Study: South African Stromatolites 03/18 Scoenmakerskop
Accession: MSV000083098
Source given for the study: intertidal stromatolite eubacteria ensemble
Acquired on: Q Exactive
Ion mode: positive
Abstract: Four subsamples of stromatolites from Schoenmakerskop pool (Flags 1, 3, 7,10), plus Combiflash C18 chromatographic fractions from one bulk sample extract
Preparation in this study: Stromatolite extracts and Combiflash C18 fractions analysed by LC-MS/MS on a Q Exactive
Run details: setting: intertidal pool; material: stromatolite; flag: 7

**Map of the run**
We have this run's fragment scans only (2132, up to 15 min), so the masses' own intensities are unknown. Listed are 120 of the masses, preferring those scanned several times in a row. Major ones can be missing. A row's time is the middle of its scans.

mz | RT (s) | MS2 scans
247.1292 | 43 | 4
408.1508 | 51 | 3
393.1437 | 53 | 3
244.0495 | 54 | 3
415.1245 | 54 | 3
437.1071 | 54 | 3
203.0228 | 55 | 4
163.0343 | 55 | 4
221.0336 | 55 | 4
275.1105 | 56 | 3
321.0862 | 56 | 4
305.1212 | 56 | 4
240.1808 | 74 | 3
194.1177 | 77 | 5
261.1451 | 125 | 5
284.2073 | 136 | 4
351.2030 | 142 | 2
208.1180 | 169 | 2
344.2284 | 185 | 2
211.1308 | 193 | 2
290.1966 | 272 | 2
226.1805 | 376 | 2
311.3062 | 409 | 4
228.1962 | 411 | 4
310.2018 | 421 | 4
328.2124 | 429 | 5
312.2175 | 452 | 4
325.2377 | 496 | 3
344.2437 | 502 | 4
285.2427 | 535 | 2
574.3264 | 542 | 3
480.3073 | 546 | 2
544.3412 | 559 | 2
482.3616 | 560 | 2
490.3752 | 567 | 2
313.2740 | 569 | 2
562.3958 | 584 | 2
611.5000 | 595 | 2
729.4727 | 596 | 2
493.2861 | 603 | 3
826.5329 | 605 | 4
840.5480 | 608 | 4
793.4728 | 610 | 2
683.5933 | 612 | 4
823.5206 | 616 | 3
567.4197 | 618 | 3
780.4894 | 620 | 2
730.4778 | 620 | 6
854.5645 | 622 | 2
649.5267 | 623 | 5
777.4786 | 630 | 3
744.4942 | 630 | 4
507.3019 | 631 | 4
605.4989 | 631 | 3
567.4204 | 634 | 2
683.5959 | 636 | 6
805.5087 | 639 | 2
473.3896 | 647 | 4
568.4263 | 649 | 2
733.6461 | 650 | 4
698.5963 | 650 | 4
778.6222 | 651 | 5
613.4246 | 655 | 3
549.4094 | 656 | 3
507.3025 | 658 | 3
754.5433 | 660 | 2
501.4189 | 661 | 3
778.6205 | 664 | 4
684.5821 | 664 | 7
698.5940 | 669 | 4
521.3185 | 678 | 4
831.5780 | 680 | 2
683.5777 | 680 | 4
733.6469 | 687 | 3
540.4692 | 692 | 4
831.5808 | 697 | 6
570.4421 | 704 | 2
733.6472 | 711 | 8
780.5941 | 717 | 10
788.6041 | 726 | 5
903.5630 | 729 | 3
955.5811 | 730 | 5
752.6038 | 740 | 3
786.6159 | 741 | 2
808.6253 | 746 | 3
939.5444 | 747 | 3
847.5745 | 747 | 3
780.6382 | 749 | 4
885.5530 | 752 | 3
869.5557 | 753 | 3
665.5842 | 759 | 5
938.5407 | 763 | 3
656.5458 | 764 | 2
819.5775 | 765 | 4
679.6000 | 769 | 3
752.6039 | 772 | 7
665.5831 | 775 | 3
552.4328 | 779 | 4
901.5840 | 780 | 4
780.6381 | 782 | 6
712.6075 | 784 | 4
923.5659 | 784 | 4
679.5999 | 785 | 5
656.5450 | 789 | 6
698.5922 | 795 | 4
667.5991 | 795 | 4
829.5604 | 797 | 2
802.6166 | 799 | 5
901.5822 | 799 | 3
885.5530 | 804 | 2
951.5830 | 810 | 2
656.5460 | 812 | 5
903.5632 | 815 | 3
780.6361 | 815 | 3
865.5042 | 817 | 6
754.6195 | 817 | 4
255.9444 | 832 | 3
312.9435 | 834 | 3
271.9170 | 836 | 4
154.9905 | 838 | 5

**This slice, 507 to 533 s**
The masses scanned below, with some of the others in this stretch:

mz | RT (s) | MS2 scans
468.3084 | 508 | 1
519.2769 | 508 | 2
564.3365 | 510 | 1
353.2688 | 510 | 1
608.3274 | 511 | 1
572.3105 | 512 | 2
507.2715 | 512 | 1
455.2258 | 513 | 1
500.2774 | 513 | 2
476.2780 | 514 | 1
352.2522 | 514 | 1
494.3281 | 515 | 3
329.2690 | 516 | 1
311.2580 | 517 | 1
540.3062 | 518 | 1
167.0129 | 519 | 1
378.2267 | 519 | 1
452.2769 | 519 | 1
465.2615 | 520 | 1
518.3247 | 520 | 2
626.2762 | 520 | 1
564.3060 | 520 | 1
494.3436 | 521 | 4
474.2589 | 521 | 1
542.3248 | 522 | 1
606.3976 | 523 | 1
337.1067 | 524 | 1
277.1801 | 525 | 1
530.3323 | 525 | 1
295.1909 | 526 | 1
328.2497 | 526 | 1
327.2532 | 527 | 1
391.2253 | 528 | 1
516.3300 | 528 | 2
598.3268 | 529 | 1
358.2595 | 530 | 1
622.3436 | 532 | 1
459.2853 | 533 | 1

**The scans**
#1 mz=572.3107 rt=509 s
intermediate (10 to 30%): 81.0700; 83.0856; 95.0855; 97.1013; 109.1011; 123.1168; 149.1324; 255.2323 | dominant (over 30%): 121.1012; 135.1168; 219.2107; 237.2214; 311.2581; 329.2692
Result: Likely the lipid SQMG 16:1 (C25H46O11S, [M+NH4]+). Confidence 0.79.
Peaks:
- 81.0700 C6H9+
- 83.0856 C6H11+
- 95.0855 C7H11+
- 97.1013 C7H13+
- 109.1011 C8H13+
- 121.1012 C9H13+
- 123.1168 C9H15+
- 135.1168 C10H15+
- 149.1324 C11H17+
- 219.2107 C16H27+
- 237.2214 C16H29O+
- 255.2323 C16H31O2+
- 311.2581 C19H35O3+
- 329.2692 C19H37O4+

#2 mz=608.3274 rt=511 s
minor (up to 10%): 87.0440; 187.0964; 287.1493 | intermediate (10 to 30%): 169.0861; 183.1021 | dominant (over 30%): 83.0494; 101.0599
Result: Ion C28H50NO13+, likely [M+NH4]+ of C28H46O13; structure open. Confidence 0.99.
Peaks:
- 83.0494 C5H7O+
- 101.0599 C5H9O2+
- 169.0861 C9H13O3+
- 183.1021 C10H15O3+
- 187.0964 C9H15O4+

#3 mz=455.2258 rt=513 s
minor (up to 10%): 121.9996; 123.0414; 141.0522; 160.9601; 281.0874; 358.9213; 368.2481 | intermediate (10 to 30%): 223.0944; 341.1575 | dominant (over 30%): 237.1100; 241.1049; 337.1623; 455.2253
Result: Ion C21H36NaO9+, likely [M+Na]+ of C21H36O9; structure open. Confidence 0.98.
Peaks:
- 123.0414 C5H8NaO2+
- 141.0522 C5H10NaO3+
- 223.0944 C10H16NaO4+
- 237.1100 C11H18NaO4+
- 241.1049 C10H18NaO5+
- 281.0874 C10H17O9+
- 337.1623 C16H26NaO6+
- 341.1575 C15H26NaO7+
- 455.2253 C21H36NaO9+ (precursor)

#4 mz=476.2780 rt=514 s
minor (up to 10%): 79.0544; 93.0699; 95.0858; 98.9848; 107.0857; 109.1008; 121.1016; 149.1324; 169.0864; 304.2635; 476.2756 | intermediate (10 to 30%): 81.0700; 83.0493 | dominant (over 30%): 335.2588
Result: lysophosphatidylethanolamine; LPE 18:3; C23H42NO7P; [M+H]+. Double-bond position and branching are not determined.
Peaks:
- 79.0544 C6H7+
- 81.0700 C6H9+
- 83.0493 C5H7O+
- 93.0699 C7H9+
- 95.0858 C7H11+
- 98.9848 H4O4P+
- 107.0857 C8H11+
- 109.1008 C8H13+
- 121.1016 C9H13+
- 149.1324 C11H17+
- 169.0864 C9H13O3+
- 304.2635 C20H34NO+
- 335.2588 C21H35O3+
- 476.2756 C23H43NO7P+ (precursor)

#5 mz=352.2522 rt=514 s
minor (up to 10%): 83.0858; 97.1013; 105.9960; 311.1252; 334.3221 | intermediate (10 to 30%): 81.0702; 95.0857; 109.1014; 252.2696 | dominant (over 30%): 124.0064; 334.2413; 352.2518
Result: Ion C17H38NO4S+, likely [M+H]+ of C17H37NO4S; structure open. Confidence 0.99. Likely class: Organic sulfonic acids and derivatives.
Peaks:
- 81.0702 C6H9+
- 83.0858 C6H11+
- 95.0857 C7H11+
- 97.1013 C7H13+
- 105.9960 C2H4NO2S+
- 109.1014 C8H13+
- 124.0064 C2H6NO3S+
- 252.2696 C17H34N+
- 334.2413 C17H36NO3S+ loss of H2O
- 352.2518 C17H38NO4S+ (precursor)

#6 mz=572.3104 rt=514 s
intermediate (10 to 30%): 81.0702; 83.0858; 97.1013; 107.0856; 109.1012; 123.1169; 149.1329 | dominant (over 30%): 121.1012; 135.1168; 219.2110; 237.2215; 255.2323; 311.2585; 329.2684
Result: Likely the lipid SQMG 16:1 (C25H46O11S, [M+NH4]+). Confidence 0.79.
Peaks:
- 81.0702 C6H9+
- 83.0858 C6H11+
- 97.1013 C7H13+
- 107.0856 C8H11+
- 109.1012 C8H13+
- 121.1012 C9H13+
- 123.1169 C9H15+
- 135.1168 C10H15+
- 149.1329 C11H17+
- 219.2110 C16H27+
- 237.2215 C16H29O+
- 255.2323 C16H31O2+
- 311.2585 C19H35O3+
- 329.2684 C19H37O4+

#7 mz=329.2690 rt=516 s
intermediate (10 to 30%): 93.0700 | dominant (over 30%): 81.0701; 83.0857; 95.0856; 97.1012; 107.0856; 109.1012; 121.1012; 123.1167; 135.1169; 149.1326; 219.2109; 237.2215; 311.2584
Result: The ion is C19H37O4+. Confidence 1.00. Likely class: Glycerolipids.
Peaks:
- 81.0701 C6H9+
- 83.0857 C6H11+
- 93.0700 C7H9+
- 95.0856 C7H11+
- 97.1012 C7H13+
- 107.0856 C8H11+
- 109.1012 C8H13+
- 121.1012 C9H13+
- 123.1167 C9H15+
- 135.1169 C10H15+
- 149.1326 C11H17+
- 219.2109 C16H27+
- 237.2215 C16H29O+ loss of C3H8O3
- 311.2584 C19H35O3+ loss of H2O

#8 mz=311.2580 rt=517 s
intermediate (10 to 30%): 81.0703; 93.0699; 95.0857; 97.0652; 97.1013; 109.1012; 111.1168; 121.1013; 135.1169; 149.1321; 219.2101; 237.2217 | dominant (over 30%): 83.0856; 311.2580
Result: The ion is C19H35O3+. Confidence 1.00. Likely class: Glycerolipids. May be an in-source fragment.
Peaks:
- 81.0703 C6H9+
- 83.0856 C6H11+
- 93.0699 C7H9+
- 95.0857 C7H11+
- 97.0652 C6H9O+
- 97.1013 C7H13+
- 109.1012 C8H13+
- 111.1168 C8H15+
- 121.1013 C9H13+
- 135.1169 C10H15+
- 149.1321 C11H17+
- 219.2101 C16H27+ loss of C3H8O3
- 237.2217 C16H29O+ loss of C3H6O2
- 311.2580 C19H35O3+ (precursor)

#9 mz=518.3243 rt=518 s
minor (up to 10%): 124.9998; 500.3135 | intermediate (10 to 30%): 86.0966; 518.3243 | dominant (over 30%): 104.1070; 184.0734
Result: LPC 18:3, C26H48NO7P, [M+H]+; lysophosphatidylcholine by its class-specific fragments.
Peaks:
- 86.0966 C5H12N+
- 104.1070 C5H14NO+
- 124.9998 C2H6O4P+
- 184.0734 C5H15NO4P+
- 500.3135 C26H47NO6P+ loss of H2O
- 518.3243 C26H49NO7P+ (precursor)

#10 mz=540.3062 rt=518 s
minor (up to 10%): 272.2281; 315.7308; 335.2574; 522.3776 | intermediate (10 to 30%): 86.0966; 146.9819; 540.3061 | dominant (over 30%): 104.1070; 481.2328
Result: Comes out with scan 9, and together they fit one molecule, C26H48NO7P, as [M+H]+ there and [M+Na]+ here. That would make the ion C26H48NNaO7P+.
Peaks:
- 86.0966 C5H12N+
- 104.1070 C5H14NO+
- 146.9819 C2H5NaO4P+
- 481.2328 C23H39NaO7P+ loss of C3H9N
- 540.3061 C26H48NNaO7P+ (precursor)

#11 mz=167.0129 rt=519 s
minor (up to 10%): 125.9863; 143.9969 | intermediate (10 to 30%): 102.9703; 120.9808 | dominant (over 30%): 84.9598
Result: Reads as inorganic or metal-containing ion. Confidence 0.80.

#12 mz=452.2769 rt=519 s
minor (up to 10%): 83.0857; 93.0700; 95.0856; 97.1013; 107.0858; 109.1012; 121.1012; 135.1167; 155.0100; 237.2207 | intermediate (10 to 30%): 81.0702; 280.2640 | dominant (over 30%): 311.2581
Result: LPE 16:1, C21H42NO7P, [M+H]+; lysophosphatidylethanolamine by its class-specific fragments.
Peaks:
- 81.0702 C6H9+
- 83.0857 C6H11+
- 95.0856 C7H11+
- 97.1013 C7H13+
- 109.1012 C8H13+
- 121.1012 C9H13+
- 135.1167 C10H15+
- 155.0100 C3H8O5P+
- 237.2207 C16H29O+
- 280.2640 C18H34NO+
- 311.2581 C19H35O3+

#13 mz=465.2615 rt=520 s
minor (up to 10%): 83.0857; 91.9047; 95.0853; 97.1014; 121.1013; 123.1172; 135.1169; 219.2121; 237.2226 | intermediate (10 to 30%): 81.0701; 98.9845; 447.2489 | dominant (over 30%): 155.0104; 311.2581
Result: Ion formula probably C22H42O8P+. Confidence 0.81.
Peaks:
- 81.0701 C6H9+
- 83.0857 C6H11+
- 95.0853 C7H11+
- 97.1014 C7H13+
- 98.9845 H4O4P+
- 121.1013 C9H13+
- 135.1169 C10H15+
- 155.0104 C3H8O5P+
- 237.2226 C16H29O+
- 311.2581 C19H35O3+

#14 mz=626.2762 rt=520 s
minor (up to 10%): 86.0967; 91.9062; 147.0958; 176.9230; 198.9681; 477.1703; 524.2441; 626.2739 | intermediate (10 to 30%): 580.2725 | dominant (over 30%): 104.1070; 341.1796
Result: Precursor loses CH2O2 to 580.2725. Small ions: 104.1070 C5H14NO+, 86.0967 C5H12N+. Possible markers: 104.1070 (choline).

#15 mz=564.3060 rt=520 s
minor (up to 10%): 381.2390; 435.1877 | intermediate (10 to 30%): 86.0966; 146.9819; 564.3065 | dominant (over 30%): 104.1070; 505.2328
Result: A weak lead: LPC 20:5, C28H48NO7P, [M+Na]+. Confidence 0.67.
Peaks:
- 86.0966 C5H12N+
- 104.1070 C5H14NO+
- 146.9819 C2H5NaO4P+
- 505.2328 C25H39NaO7P+ loss of C3H9N
- 564.3065 C28H48NNaO7P+ (precursor)

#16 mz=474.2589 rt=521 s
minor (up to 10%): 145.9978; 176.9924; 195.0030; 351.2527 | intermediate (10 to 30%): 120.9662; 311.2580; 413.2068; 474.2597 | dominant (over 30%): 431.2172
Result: Appears at about the same time as scan 12, and together they fit one molecule, C21H42NO7P, as [M+H]+ there and [M+Na]+ here. That would make the ion C21H42NNaO7P+.
Peaks:
- 176.9924 C3H7NaO5P+
- 195.0030 C3H9NaO6P+
- 311.2580 C19H35O3+
- 413.2068 C19H35NaO6P+ loss of C2H7NO
- 431.2172 C19H37NaO7P+ loss of C2H5N
- 474.2597 C21H42NNaO7P+ (precursor)

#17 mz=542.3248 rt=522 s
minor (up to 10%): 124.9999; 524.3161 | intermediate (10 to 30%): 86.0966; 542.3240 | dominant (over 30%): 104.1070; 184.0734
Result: Comes out with scan 15, and together they fit one molecule, C28H48NO7P, as [M+Na]+ there and [M+H]+ here. [M+H]+ of LPC 20:5, C28H48NO7P (rule-based lipid annotation).
Peaks:
- 86.0966 C5H12N+
- 104.1070 C5H14NO+
- 124.9999 C2H6O4P+
- 184.0734 C5H15NO4P+
- 524.3161 C28H47NO6P+ loss of H2O
- 542.3240 C28H49NO7P+ (precursor)

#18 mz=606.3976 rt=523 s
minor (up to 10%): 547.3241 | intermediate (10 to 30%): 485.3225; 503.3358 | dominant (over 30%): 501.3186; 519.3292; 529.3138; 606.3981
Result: Ranked ion formulas (unconfirmed): C32H57NNaO8+ 0.28.

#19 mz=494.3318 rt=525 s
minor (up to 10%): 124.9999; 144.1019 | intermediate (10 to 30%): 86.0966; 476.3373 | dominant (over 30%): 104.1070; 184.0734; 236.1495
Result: Small ions: 144.1019 C7H14NO2+, 104.1070 C5H14NO+, 86.0966 C5H12N+. Possible markers: 104.1070 (choline).

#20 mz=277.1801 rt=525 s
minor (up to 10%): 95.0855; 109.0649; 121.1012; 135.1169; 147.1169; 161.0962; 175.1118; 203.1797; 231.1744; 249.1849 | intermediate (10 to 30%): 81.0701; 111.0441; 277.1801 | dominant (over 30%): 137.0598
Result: The ion is C17H25O3+. Confidence 1.00.
Peaks:
- 81.0701 C6H9+
- 109.0649 C7H9O+
- 111.0441 C6H7O2+
- 135.1169 C10H15+
- 137.0598 C8H9O2+
- 147.1169 C11H15+
- 161.0962 C11H13O+
- 175.1118 C12H15O+
- 203.1797 C15H23+ loss of C2H2O3
- 231.1744 C16H23O+ loss of CH2O2
- 249.1849 C16H25O2+ loss of CO
- 277.1801 C17H25O3+ (precursor)

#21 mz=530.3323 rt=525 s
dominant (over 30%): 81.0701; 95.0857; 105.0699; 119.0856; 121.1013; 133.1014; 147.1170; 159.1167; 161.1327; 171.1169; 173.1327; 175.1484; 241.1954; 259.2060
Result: Ion C27H48NO9+, likely [M+NH4]+ of C27H44O9; structure open. Confidence 0.97.
Peaks:
- 81.0701 C6H9+
- 95.0857 C7H11+
- 105.0699 C8H9+
- 119.0856 C9H11+
- 121.1013 C9H13+
- 133.1014 C10H13+
- 147.1170 C11H15+
- 159.1167 C12H15+
- 161.1327 C12H17+
- 171.1169 C13H15+
- 173.1327 C13H17+
- 175.1484 C13H19+
- 241.1954 C18H25+
- 259.2060 C18H27O+

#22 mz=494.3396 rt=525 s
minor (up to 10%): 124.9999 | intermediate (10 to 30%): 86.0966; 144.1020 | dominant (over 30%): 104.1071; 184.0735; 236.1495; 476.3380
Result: Small ions: 144.1020 C7H14NO2+, 104.1071 C5H14NO+, 86.0966 C5H12N+. Possible markers: 104.1071 (choline).

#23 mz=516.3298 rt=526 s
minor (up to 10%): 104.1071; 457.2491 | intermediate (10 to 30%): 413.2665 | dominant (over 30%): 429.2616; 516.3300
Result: Ion formula probably C28H47NNaO6+. Confidence 0.65.
Peaks:
- 104.1071 C5H14NO+
- 413.2665 C24H38NaO4+
- 429.2616 C24H38NaO5+ loss of C4H9NO
- 516.3300 C28H47NNaO6+ (precursor)

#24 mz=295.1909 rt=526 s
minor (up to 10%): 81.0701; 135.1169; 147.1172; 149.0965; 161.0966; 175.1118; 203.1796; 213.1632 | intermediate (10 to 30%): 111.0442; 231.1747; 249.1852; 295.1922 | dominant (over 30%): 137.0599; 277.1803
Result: Ion C17H27O4+, likely [M+H]+ of C17H26O4; structure open. Confidence 0.85.
Peaks:
- 81.0701 C6H9+
- 111.0442 C6H7O2+
- 135.1169 C10H15+
- 137.0599 C8H9O2+
- 147.1172 C11H15+
- 149.0965 C10H13O+
- 161.0966 C11H13O+
- 175.1118 C12H15O+
- 203.1796 C15H23+ loss of C2H4O4
- 213.1632 C16H21+
- 231.1747 C16H23O+ loss of CH2O2 + H2O
- 249.1852 C16H25O2+ loss of CH2O2
- 277.1803 C17H25O3+ loss of H2O
- 295.1922 C17H27O4+ (precursor)

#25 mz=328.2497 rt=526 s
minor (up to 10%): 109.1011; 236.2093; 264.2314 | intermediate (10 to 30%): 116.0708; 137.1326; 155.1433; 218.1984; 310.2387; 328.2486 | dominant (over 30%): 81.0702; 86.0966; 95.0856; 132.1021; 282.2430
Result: Level 3: related to the [M+H]+ ion of 3-hydroxydecanoyl leucine, CCCCCCCC(O)CC(=O)NC(CC(C)C)C(=O)O, with +C2H2 (+26.0157 Da). Formula C18H33NO4, [M+H]+. The formula is firmer than the structure.
Peaks:
- 81.0702 C6H9+
- 86.0966 C5H12N+
- 95.0856 C7H11+
- 109.1011 C8H13+
- 132.1021 C6H14NO2+
- 137.1326 C10H17+
- 264.2314 C17H30NO+ loss of CH2O2 + H2O
- 282.2430 C17H32NO2+ loss of CH2O2
- 310.2387 C18H32NO3+ loss of H2O
- 328.2486 C18H34NO4+ (precursor)

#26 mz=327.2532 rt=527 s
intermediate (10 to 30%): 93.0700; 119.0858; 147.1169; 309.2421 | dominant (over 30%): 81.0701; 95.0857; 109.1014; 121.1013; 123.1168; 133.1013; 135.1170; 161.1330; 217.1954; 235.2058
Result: A weak lead: MG 16:2, C19H34O4, [M+H]+. Confidence 0.68.
Peaks:
- 81.0701 C6H9+
- 93.0700 C7H9+
- 95.0857 C7H11+
- 109.1014 C8H13+
- 119.0858 C9H11+
- 121.1013 C9H13+
- 123.1168 C9H15+
- 133.1013 C10H13+
- 135.1170 C10H15+
- 147.1169 C11H15+
- 161.1330 C12H17+
- 217.1954 C16H25+
- 235.2058 C16H27O+ loss of C3H8O3
- 309.2421 C19H33O3+ loss of H2O

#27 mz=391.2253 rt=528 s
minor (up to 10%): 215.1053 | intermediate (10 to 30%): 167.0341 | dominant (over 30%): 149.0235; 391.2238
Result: Ranked ion formulas (unconfirmed): C19H36O6P+ 0.48.

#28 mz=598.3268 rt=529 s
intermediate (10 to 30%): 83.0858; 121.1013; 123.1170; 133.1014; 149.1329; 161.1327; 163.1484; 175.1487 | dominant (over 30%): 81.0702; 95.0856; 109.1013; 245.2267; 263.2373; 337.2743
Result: A weak lead: SQMG 18:2, C27H48O11S, [M+NH4]+. Confidence 0.57.
Peaks:
- 81.0702 C6H9+
- 83.0858 C6H11+
- 95.0856 C7H11+
- 109.1013 C8H13+
- 121.1013 C9H13+
- 123.1170 C9H15+
- 133.1014 C10H13+
- 149.1329 C11H17+
- 161.1327 C12H17+
- 163.1484 C12H19+
- 175.1487 C13H19+
- 245.2267 C18H29+
- 263.2373 C18H31O+
- 337.2743 C21H37O3+

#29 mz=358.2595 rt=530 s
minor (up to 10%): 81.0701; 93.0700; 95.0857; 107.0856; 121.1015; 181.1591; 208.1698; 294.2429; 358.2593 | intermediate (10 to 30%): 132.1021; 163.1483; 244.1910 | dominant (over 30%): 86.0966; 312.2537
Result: Ion C19H36NO5+, likely [M+H]+ of C19H35NO5; structure open. Confidence 0.86. Likely class: Carboxylic acids and derivatives.
Peaks:
- 81.0701 C6H9+
- 86.0966 C5H12N+
- 93.0700 C7H9+
- 95.0857 C7H11+
- 107.0856 C8H11+
- 121.1015 C9H13+
- 132.1021 C6H14NO2+
- 163.1483 C12H19+
- 181.1591 C12H21O+
- 208.1698 C13H22NO+
- 244.1910 C13H26NO3+
- 294.2429 C18H32NO2+ loss of CH2O2 + H2O
- 312.2537 C18H34NO3+ loss of CH2O2
- 358.2593 C19H36NO5+ (precursor)

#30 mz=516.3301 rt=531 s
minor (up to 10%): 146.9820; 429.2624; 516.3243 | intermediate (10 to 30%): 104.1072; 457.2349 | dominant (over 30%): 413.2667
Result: Ion C28H47NNaO6+, likely [M+Na]+ of C28H47NO6; structure open. This scan alone may not settle the call. Confidence 0.72.
Peaks:
- 104.1072 C5H14NO+
- 413.2667 C24H38NaO4+
- 516.3243 C28H47NNaO6+ (precursor)
Candidates for C28H47NO6 [M+Na]+, with the chance of each:
- CC(CCC(=O)N(CCO)CCO)C1CCC2C3C(=O)CC4CC(O)CCC4(C)C3CC(O)C12C (in silico): 8%
- CCOC(=O)CNC(=O)CCC(C)C1CCC2C3C(O)CC4CC(O)CCC4(C)C3CC(O)C12C: 3%
- not listed: 89%

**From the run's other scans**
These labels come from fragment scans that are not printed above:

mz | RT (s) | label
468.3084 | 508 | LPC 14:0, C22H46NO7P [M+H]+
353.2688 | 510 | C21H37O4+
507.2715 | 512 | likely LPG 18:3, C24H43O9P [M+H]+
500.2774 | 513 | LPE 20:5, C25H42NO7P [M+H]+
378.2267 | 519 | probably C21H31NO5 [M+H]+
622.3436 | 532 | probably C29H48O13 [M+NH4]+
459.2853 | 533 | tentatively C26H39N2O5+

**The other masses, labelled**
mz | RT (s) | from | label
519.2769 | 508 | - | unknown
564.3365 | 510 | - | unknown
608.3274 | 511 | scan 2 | probably C28H46O13 [M+NH4]+
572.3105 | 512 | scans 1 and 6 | likely SQMG 16:1, C25H46O11S [M+NH4]+
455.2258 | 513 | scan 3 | probably C21H36O9 [M+Na]+
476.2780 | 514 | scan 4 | LPE 18:3, C23H42NO7P [M+H]+
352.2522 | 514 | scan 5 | probably C17H37NO4S [M+H]+
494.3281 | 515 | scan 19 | unknown
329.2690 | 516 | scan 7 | C19H37O4+
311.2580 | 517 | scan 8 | C19H35O3+
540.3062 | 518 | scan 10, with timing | probably [M+Na]+ of the molecule that gives 518.3247 (LPC 18:3)
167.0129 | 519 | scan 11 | probably an inorganic or metal-containing ion
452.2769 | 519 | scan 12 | LPE 16:1, C21H42NO7P [M+H]+
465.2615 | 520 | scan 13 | tentatively C22H42O8P+
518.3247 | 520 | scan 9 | LPC 18:3, C26H48NO7P [M+H]+
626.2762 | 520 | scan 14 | unknown
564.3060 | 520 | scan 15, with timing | probably [M+Na]+ of the molecule that gives 542.3248 (LPC 20:5)
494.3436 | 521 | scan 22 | unknown
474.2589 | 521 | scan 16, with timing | probably [M+Na]+ of the molecule that gives 452.2769 (LPE 16:1)
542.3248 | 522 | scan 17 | LPC 20:5, C28H48NO7P [M+H]+
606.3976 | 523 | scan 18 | unknown
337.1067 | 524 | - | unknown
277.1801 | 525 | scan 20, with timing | probably [M+H-H2O]+ of the molecule that gives 295.1909 (C17H26O4)
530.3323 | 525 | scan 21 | probably C27H44O9 [M+NH4]+
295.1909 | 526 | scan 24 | probably C17H26O4 [M+H]+
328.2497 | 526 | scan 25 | probably C18H33NO4 [M+H]+
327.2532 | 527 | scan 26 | tentatively MG 16:2, C19H34O4 [M+H]+
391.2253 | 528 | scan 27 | unknown
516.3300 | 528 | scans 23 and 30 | probably C28H47NO6 [M+Na]+
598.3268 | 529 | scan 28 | tentatively SQMG 18:2, C27H48O11S [M+NH4]+
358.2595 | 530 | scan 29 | probably C19H35NO5 [M+H]+

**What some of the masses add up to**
- At 519 s, 2 masses probably come from one molecule, LPE 16:1 (C21H42NO7P): 452.2769 [M+H]+ and 474.2589 [M+Na]+.
- At 520 s, 2 masses probably come from one molecule, LPC 18:3 (C26H48NO7P): 518.3247 [M+H]+ and 540.3062 [M+Na]+.
- At 522 s, 2 masses probably come from one molecule, LPC 20:5 (C28H48NO7P): 542.3248 [M+H]+ and 564.3060 [M+Na]+.
- At 526 s, 2 masses probably come from one molecule, C17H26O4: 295.1909 [M+H]+ and 277.1801 [M+H-H2O]+.